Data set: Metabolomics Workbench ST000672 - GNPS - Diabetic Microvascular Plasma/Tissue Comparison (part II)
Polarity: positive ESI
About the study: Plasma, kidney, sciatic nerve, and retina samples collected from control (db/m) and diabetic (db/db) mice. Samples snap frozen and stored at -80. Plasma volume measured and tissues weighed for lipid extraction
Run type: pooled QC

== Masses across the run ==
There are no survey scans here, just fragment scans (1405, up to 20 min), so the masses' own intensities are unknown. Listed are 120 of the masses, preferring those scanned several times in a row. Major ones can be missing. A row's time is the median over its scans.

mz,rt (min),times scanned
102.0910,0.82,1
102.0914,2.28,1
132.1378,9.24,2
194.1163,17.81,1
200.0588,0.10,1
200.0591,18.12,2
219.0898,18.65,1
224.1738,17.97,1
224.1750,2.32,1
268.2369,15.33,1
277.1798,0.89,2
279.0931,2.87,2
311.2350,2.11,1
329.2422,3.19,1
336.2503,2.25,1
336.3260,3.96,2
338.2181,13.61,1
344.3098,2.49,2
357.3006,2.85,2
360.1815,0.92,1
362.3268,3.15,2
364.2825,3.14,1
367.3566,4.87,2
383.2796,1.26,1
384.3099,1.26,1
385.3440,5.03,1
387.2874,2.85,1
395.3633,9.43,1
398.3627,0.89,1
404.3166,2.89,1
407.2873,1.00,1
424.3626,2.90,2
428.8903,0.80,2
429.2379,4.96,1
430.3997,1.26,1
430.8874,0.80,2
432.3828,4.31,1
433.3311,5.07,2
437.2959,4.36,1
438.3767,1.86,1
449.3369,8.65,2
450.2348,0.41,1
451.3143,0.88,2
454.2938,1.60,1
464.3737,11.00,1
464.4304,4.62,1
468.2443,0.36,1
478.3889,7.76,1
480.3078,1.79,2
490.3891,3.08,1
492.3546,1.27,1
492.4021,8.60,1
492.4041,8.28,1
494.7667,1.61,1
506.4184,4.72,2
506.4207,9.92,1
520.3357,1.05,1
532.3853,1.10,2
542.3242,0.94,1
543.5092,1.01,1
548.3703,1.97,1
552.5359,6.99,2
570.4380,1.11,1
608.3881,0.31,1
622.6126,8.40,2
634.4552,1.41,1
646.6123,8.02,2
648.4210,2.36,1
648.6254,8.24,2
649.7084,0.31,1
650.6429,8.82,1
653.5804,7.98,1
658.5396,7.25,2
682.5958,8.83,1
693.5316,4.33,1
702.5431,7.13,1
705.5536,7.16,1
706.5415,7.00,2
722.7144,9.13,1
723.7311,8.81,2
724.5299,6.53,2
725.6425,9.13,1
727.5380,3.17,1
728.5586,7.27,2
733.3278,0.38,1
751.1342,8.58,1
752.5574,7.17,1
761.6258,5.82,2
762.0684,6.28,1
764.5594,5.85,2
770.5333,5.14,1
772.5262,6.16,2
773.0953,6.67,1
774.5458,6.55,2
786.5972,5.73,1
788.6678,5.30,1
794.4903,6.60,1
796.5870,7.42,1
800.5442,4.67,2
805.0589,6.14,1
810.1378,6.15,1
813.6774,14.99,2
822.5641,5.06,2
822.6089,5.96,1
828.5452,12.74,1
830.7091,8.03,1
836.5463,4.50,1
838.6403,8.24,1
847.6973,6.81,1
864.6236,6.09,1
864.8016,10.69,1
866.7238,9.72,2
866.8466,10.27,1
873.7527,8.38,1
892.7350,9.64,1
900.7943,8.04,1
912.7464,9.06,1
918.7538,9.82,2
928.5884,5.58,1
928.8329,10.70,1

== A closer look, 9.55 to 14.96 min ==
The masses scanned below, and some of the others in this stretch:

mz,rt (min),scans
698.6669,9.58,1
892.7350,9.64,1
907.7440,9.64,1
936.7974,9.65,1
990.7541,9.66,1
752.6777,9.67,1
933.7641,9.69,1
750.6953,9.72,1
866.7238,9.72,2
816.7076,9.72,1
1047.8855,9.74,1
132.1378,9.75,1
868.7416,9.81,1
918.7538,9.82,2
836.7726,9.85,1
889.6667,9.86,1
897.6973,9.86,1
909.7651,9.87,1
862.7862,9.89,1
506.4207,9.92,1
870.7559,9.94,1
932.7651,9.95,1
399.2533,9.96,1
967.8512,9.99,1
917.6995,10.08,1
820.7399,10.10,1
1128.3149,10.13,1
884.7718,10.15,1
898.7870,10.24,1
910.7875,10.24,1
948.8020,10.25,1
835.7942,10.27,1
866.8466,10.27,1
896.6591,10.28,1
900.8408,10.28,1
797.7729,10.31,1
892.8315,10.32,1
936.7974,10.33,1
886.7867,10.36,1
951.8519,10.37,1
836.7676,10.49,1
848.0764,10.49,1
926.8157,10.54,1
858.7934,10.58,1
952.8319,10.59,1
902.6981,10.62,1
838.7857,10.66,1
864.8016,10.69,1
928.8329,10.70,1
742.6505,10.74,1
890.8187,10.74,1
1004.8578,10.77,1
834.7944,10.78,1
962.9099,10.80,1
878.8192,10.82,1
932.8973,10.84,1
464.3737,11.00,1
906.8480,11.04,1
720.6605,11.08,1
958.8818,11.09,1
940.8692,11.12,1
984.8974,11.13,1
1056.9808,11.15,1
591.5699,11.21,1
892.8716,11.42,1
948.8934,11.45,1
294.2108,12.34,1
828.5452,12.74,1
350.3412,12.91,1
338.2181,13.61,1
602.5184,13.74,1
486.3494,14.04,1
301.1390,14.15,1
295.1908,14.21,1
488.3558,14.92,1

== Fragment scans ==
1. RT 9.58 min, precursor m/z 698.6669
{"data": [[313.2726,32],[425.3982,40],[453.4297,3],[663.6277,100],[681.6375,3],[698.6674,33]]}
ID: [M+NH4]+ of DG 16:0_24:0, C43H84O5 (rule-based lipid annotation).
Peaks: m/z 313.2726 C19H37O3+; m/z 425.3982 C27H53O3+; m/z 663.6277 C43H83O4+; m/z 698.6674 precursor

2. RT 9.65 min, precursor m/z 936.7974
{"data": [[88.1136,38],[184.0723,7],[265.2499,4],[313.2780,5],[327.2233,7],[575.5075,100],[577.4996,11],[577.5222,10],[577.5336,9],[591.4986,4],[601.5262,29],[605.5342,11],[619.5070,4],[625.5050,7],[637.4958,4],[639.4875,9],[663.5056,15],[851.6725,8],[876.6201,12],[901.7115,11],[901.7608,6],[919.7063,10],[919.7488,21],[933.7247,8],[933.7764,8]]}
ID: Tentative composition C60H106NO6+. This scan alone may not settle the call.
Peaks: m/z 575.5075 C40H65NO+•; m/z 577.4996 C40H65O2+; m/z 577.5336 C41H69O+; m/z 591.4986 C37H67O5+; m/z 619.5070 C42H67O3+; m/z 901.7608 C60H101O5+

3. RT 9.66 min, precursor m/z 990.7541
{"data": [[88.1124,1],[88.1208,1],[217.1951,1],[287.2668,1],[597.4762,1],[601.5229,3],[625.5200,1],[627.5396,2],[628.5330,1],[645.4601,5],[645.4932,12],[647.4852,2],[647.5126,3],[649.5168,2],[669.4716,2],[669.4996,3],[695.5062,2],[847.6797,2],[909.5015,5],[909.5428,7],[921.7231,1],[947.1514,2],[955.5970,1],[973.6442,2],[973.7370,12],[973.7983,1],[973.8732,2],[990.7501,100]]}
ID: Tentative composition C65H100NO6+.

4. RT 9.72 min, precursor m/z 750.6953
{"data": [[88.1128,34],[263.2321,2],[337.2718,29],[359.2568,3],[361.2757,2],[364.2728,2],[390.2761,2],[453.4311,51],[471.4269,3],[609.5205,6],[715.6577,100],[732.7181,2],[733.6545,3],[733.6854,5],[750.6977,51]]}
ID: The ion is C47H92NO5+. Likely class: Glycerolipids.
Peaks: m/z 453.4311 C29H57O3+; m/z 715.6577 C47H87O4+; m/z 750.6977 precursor

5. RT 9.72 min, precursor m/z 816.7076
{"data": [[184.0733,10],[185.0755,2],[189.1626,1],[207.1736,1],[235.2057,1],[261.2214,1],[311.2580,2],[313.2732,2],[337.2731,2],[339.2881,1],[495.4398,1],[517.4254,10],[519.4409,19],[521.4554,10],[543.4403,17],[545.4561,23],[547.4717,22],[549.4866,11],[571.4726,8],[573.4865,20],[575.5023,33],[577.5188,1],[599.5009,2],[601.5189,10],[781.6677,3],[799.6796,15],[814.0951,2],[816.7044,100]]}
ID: [M+NH4]+ of TG 48:4, C51H90O6 (rule-based lipid annotation).
Peaks: m/z 311.2580 C19H35O3+; m/z 313.2732 C19H37O3+; m/z 337.2731 C21H37O3+; m/z 339.2881 C21H39O3+; m/z 517.4254 C33H57O4+; m/z 519.4409 C33H59O4+; m/z 521.4554 C33H61O4+; m/z 543.4403 C35H59O4+; m/z 545.4561 C35H61O4+; m/z 547.4717 C35H63O4+; m/z 549.4866 C35H65O4+; m/z 571.4726 C37H63O4+; m/z 573.4865 C37H65O4+; m/z 575.5023 C37H67O4+; m/z 599.5009 C39H67O4+; m/z 601.5189 C39H69O4+; m/z 781.6677 C51H89O5+; m/z 799.6796 C51H91O6+; m/z 816.7044 precursor

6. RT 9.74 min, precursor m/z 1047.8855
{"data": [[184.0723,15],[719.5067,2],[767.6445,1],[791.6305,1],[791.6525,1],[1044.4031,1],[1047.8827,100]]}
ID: Tentative composition C63H120N2O7P+.
Peaks: m/z 767.6445 C45H88N2O5P+; m/z 791.6305 C48H88O6P+; m/z 1047.8827 precursor

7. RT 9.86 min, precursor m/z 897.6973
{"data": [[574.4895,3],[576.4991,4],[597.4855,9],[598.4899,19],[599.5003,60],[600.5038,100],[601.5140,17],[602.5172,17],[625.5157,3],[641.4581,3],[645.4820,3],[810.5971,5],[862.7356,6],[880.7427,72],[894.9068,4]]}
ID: Tentative composition C57H94NaO6+. Another ion of the same compound would help confirm this.

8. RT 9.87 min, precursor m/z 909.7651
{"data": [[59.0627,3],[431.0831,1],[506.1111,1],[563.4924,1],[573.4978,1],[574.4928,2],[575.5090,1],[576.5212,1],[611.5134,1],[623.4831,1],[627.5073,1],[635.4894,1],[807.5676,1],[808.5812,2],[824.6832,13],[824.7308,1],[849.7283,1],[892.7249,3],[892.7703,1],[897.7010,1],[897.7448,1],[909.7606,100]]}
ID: Tentative composition C57H101N2O6+. Another ion of the same compound would help confirm this.

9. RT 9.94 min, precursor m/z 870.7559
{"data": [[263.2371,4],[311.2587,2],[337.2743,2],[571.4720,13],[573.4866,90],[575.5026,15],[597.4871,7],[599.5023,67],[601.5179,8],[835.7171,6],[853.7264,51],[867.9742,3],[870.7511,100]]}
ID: Lipid: TG 52:5 (C55H96O6, [M+NH4]+). Only the total of carbons and double bonds is known.
Peaks: m/z 263.2371 C18H31O+; m/z 571.4720 C37H63O4+; m/z 573.4866 C37H65O4+; m/z 575.5026 C37H67O4+; m/z 597.4871 C39H65O4+; m/z 599.5023 C39H67O4+; m/z 601.5179 C39H69O4+; m/z 835.7171 C55H95O5+; m/z 853.7264 C55H97O6+; m/z 870.7511 precursor

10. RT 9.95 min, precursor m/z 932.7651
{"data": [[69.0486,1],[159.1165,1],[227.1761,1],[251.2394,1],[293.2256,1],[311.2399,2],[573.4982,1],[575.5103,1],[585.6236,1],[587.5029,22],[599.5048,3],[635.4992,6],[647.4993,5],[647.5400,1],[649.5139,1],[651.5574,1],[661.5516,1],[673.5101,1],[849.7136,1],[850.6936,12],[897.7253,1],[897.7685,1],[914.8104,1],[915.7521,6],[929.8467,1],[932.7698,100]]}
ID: The ion is C60H102NO6+. Likely class: Glycerolipids.
Peaks: m/z 587.5029 C38H67O4+; m/z 599.5048 C39H67O4+; m/z 849.7136 C59H93O3+; m/z 850.6936 C54H92NO6+; m/z 932.7698 precursor

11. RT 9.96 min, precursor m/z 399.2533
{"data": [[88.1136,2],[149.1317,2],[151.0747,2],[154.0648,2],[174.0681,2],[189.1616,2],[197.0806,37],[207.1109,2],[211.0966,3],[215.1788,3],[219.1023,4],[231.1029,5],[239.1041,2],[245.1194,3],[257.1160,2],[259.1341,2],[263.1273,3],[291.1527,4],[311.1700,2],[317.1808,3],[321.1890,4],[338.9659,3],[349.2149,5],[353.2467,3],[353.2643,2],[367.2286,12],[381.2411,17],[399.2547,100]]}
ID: The ion is C25H35O4+.
Peaks: m/z 149.1317 C11H17+; m/z 151.0747 C9H11O2+; m/z 197.0806 C10H13O4+; m/z 211.0966 C11H15O4+; m/z 215.1788 C16H23+; m/z 219.1023 C13H15O3+; m/z 231.1029 C14H15O3+; m/z 257.1160 C16H17O3+; m/z 259.1341 C16H19O3+; m/z 263.1273 C15H19O4+; m/z 349.2149 C24H29O2+; m/z 353.2467 C24H33O2+; m/z 367.2286 C24H31O3+; m/z 381.2411 C25H33O3+; m/z 399.2547 precursor

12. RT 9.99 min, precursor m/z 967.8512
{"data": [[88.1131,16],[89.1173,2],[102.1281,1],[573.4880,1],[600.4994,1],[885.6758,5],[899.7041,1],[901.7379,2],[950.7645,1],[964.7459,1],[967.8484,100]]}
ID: Tentative composition C62H112NO6+. What was isolated is the M+1 isotope of that ion.

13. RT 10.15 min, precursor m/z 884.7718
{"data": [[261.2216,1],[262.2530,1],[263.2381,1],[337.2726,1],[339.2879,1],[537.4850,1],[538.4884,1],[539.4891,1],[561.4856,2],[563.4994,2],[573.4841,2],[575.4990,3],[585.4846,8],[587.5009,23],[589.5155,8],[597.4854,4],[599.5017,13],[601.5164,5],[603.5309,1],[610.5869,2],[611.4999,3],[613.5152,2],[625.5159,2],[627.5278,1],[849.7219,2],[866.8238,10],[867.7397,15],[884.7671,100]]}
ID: Level 3: TG 53:5 | C56H98O6 | [M+NH4]+.
Peaks: m/z 262.2530 C18H32N+; m/z 537.4850 C34H65O4+; m/z 561.4856 C36H65O4+; m/z 585.4846 C38H65O4+; m/z 587.5009 C38H67O4+; m/z 597.4854 C39H65O4+; m/z 599.5017 C39H67O4+; m/z 601.5164 C39H69O4+; m/z 625.5159 C41H69O4+; m/z 867.7397 C56H99O6+; m/z 884.7671 precursor

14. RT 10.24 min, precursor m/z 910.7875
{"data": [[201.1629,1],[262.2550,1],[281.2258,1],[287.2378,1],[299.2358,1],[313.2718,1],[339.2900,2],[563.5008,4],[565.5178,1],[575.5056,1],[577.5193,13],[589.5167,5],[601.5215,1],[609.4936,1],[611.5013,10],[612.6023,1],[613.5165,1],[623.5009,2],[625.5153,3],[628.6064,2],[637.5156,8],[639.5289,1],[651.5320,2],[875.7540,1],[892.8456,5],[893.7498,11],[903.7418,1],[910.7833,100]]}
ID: The ion is C58H104NO6+. Likely class: Glycerolipids.
Peaks: m/z 201.1629 C15H21+; m/z 281.2258 C21H29+; m/z 287.2378 C20H31O+; m/z 299.2358 C21H31O+; m/z 339.2900 C21H39O3+; m/z 563.5008 C36H67O4+; m/z 565.5178 C36H69O4+; m/z 575.5056 C37H67O4+; m/z 577.5193 C37H69O4+; m/z 589.5167 C38H69O4+; m/z 601.5215 C39H69O4+; m/z 611.5013 C40H67O4+; m/z 613.5165 C40H69O4+; m/z 623.5009 C41H67O4+; m/z 628.6064 C42H78NO2+; m/z 637.5156 C42H69O4+; m/z 651.5320 C43H71O4+; m/z 875.7540 C58H99O5+; m/z 910.7833 precursor

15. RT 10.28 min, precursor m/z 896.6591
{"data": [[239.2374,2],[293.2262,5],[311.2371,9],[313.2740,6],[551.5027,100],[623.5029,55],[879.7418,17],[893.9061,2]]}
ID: Tentative composition C47H95NO12P+.
Peaks: m/z 293.2262 C22H29+; m/z 311.2371 C22H31O+; m/z 313.2740 C19H37O3+; m/z 551.5027 C35H67O4+; m/z 623.5029 C34H72O7P+

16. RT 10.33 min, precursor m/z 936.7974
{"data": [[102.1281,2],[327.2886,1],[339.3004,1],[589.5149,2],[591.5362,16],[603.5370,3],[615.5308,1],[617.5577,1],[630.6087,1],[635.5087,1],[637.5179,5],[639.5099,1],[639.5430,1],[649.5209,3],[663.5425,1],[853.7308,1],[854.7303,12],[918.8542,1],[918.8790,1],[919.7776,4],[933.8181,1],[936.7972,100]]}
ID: The ion is C60H106NO6+.
Peaks: m/z 327.2886 C20H39O3+; m/z 591.5362 C38H71O4+; m/z 603.5370 C39H71O4+; m/z 637.5179 C42H69O4+; m/z 649.5209 C43H69O4+; m/z 919.7776 C60H103O6+; m/z 936.7972 precursor

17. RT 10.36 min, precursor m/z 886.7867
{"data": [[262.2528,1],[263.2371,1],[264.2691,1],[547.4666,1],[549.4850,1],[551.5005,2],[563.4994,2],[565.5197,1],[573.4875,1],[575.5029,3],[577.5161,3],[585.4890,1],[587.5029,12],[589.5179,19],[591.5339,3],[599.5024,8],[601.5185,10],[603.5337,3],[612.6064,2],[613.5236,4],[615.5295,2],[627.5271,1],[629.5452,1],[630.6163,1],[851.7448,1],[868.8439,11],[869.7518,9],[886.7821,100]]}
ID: The ion is C56H104NO6+. Likely class: Glycerolipids.
Peaks: m/z 264.2691 C18H34N+; m/z 549.4850 C35H65O4+; m/z 551.5005 C35H67O4+; m/z 565.5197 C36H69O4+; m/z 573.4875 C37H65O4+; m/z 575.5029 C37H67O4+; m/z 577.5161 C37H69O4+; m/z 585.4890 C38H65O4+; m/z 587.5029 C38H67O4+; m/z 589.5179 C38H69O4+; m/z 591.5339 C38H71O4+; m/z 599.5024 C39H67O4+; m/z 601.5185 C39H69O4+; m/z 603.5337 C39H71O4+; m/z 612.6064 C42H78NO+; m/z 851.7448 C56H99O5+; m/z 886.7821 precursor

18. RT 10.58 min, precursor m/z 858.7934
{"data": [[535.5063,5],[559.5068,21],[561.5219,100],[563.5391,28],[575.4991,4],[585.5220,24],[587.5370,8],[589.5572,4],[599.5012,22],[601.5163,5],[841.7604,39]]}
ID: Tentative composition C55H104NO5+.
Peaks: m/z 535.5063 C35H67O3+; m/z 559.5068 C37H67O3+; m/z 561.5219 C37H69O3+; m/z 563.5391 C37H71O3+; m/z 585.5220 C39H69O3+; m/z 587.5370 C39H71O3+; m/z 589.5572 C39H73O3+; m/z 601.5163 C39H69O4+; m/z 841.7604 C55H101O5+

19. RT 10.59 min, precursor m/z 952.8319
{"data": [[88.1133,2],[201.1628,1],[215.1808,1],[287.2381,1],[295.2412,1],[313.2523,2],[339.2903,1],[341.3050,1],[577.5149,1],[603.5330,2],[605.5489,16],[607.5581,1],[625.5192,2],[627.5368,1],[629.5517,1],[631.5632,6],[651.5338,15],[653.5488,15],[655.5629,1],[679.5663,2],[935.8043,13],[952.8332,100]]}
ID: The ion is C61H110NO6+.
Peaks: m/z 295.2412 C22H31+; m/z 313.2523 C22H33O+; m/z 339.2903 C21H39O3+; m/z 341.3050 C21H41O3+; m/z 603.5330 C39H71O4+; m/z 605.5489 C39H73O4+; m/z 625.5192 C41H69O4+; m/z 627.5368 C41H71O4+; m/z 629.5517 C41H73O4+; m/z 631.5632 C41H75O4+; m/z 651.5338 C43H71O4+; m/z 653.5488 C43H73O4+; m/z 655.5629 C43H75O4+; m/z 679.5663 C45H75O4+; m/z 935.8043 C61H107O6+; m/z 952.8332 precursor

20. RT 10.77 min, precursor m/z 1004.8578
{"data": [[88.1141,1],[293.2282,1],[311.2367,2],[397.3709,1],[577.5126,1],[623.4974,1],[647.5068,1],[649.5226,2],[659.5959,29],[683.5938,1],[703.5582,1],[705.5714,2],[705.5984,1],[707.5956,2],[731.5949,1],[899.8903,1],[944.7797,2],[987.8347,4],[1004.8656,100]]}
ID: Tentative composition C65H114NO6+.
Peaks: m/z 311.2367 C22H31O+; m/z 647.5068 C43H67O4+; m/z 649.5226 C43H69O4+; m/z 659.5959 C43H79O4+; m/z 707.5956 C47H79O4+; m/z 987.8347 C65H111O6+; m/z 1004.8656 precursor

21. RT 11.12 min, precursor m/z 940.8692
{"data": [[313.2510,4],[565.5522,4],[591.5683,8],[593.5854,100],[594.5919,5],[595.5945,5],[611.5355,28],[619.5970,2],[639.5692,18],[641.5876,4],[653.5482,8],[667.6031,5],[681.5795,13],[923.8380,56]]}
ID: C61H114NO5+; most likely C61H110O5 as [M+NH4]+. No structure assigned.
Peaks: m/z 313.2510 C22H33O+; m/z 591.5683 C39H75O3+; m/z 593.5854 C39H77O3+; m/z 639.5692 C43H75O3+; m/z 667.6031 C45H79O3+; m/z 923.8380 C61H111O5+

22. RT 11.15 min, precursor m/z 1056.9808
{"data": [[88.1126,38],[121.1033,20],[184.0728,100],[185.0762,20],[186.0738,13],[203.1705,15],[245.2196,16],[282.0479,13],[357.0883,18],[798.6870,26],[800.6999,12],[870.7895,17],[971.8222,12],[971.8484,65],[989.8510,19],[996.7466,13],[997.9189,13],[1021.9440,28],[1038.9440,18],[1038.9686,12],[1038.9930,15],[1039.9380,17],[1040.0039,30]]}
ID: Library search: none. No confident formula. Losses from the precursor: H2O to 1038.9686, H2O + NH3 to 1021.9440. Fragments with one fitting formula: 88.1126 C5H14N+.

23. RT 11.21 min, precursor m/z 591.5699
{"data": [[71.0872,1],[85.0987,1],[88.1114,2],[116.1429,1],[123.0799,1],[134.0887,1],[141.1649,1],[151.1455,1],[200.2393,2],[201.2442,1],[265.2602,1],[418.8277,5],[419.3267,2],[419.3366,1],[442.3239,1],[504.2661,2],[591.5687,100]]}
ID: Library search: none. No confident formula. Fragments with one fitting formula: 116.1429 C7H18N+, 88.1114 C5H14N+.

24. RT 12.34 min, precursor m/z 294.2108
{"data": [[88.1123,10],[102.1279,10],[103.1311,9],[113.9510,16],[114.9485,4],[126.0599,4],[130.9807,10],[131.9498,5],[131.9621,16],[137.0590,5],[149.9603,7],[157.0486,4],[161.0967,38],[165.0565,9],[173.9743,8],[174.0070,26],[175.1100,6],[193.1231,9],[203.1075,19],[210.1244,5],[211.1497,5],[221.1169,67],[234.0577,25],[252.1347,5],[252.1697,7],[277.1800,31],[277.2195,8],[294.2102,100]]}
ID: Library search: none. No confident formula. Fragments with one fitting formula: 102.1279 C6H16N+, 88.1123 C5H14N+.

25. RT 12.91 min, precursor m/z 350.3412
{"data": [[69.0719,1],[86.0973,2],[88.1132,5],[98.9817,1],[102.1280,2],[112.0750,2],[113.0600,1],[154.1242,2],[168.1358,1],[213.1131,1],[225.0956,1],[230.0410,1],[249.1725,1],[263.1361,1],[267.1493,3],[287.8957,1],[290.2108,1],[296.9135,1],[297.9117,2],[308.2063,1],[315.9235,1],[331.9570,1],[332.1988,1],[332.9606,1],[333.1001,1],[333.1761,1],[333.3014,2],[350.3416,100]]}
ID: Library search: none. No confident formula. Fragments with one fitting formula: 113.0600 C6H9O2+, 102.1280 C6H16N+, 86.0973 C5H12N+.

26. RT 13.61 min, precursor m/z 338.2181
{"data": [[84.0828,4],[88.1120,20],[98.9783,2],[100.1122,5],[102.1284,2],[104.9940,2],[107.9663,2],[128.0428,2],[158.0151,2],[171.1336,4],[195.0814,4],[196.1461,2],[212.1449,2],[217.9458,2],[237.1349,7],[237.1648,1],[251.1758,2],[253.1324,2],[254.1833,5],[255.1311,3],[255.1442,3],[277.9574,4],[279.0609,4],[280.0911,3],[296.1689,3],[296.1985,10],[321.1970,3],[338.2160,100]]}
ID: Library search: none. No confident formula. Fragments with one fitting formula: 102.1284 C6H16N+, 100.1122 C6H14N+, 88.1120 C5H14N+.

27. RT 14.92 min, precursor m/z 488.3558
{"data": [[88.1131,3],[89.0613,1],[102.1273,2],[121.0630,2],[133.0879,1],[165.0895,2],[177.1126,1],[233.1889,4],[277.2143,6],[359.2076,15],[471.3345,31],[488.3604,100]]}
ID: Tentatively CC(C)(C)CC(C)(C)c1ccc(OCCOCCOCCOCCOCCOCCO)cc1 or a related isomer (C26H46O7, [M+NH4]+). Likely class: Benzene and substituted derivatives.
Possible structures for C26H46O7 [M+NH4]+ (probability): CC(C)(C)CC(C)(C)c1ccc(OCCOCCOCCOCCOCCOCCO)cc1: 0.48; not listed: 0.52
Peaks: m/z 233.1889 C16H25O+; m/z 359.2076 C18H31O7+; m/z 471.3345 C26H47O7+; m/z 488.3604 precursor

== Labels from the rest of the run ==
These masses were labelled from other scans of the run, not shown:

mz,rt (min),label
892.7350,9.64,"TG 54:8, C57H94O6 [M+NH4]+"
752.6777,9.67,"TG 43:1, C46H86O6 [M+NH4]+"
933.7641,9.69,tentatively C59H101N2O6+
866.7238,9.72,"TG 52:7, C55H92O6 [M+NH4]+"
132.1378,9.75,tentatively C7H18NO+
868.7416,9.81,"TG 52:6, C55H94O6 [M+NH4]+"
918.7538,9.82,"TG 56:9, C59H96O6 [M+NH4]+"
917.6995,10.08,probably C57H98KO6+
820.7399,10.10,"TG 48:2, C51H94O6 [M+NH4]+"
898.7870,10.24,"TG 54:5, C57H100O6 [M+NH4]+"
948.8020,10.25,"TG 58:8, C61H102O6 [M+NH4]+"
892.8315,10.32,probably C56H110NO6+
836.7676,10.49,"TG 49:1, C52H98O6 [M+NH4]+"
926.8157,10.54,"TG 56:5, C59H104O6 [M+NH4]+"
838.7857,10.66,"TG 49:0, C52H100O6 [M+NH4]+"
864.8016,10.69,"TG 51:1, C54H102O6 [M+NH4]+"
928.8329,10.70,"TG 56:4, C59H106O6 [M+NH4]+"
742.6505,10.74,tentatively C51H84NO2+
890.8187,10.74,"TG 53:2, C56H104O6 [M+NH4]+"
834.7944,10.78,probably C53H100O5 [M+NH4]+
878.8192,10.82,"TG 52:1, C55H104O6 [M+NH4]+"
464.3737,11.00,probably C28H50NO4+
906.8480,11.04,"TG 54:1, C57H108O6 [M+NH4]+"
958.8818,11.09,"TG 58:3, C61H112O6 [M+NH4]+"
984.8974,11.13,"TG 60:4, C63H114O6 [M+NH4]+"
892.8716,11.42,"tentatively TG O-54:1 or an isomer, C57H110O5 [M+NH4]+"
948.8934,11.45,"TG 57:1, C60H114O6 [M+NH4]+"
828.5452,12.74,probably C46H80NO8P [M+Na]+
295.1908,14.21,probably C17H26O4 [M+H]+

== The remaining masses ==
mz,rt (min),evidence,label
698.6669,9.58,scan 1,"DG 16:0_24:0, C43H84O5 [M+NH4]+"
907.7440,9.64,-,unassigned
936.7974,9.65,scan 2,tentatively C60H106NO6+
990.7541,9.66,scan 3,tentatively C65H100NO6+
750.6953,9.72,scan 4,C47H92NO5+
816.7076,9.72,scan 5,"TG 48:4, C51H90O6 [M+NH4]+"
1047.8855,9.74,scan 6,tentatively C63H120N2O7P+
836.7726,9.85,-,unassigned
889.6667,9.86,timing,probably [M+K]+ of the molecule that gives 868.7416 (TG 52:6)
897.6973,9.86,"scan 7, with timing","tentatively C57H94NaO6+, though it may just be [M+2Na-H]+ of the molecule that gives 870.7559 (TG 52:5)"
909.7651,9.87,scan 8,tentatively C57H101N2O6+
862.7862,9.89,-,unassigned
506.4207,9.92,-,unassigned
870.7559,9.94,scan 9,"TG 52:5, C55H96O6 [M+NH4]+"
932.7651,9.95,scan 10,C60H102NO6+
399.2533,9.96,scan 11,C25H35O4+
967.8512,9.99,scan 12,perhaps an isotope peak of C62H112NO6+
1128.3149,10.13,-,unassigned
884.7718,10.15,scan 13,"TG 53:5, C56H98O6 [M+NH4]+"
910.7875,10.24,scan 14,C58H104NO6+
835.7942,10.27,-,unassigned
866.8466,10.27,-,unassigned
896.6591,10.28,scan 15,tentatively C47H95NO12P+
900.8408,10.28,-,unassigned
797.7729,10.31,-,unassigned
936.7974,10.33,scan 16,C60H106NO6+
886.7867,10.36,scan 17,C56H104NO6+
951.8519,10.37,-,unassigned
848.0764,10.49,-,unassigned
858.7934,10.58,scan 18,tentatively C55H104NO5+
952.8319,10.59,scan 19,C61H110NO6+
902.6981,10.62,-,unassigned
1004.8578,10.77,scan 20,tentatively C65H114NO6+
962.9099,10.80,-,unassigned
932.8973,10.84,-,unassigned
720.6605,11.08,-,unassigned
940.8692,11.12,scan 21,probably C61H110O5 [M+NH4]+
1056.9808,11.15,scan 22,unassigned
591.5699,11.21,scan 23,unassigned
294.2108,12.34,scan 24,unassigned
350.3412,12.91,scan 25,unassigned
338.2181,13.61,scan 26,unassigned
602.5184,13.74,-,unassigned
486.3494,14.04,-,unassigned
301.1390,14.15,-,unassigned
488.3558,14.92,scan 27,"tentatively CC(C)(C)CC(C)(C)c1ccc(OCCOCCOCCOCCOCCOCCO)cc1 or an isomer, C26H46O7 [M+NH4]+, usually a lab contaminant"

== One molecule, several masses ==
- At 9.81 min, 2 masses probably come from one molecule, TG 52:6 (C55H94O6): 868.7416 [M+NH4]+ and 889.6667 [M+K]+.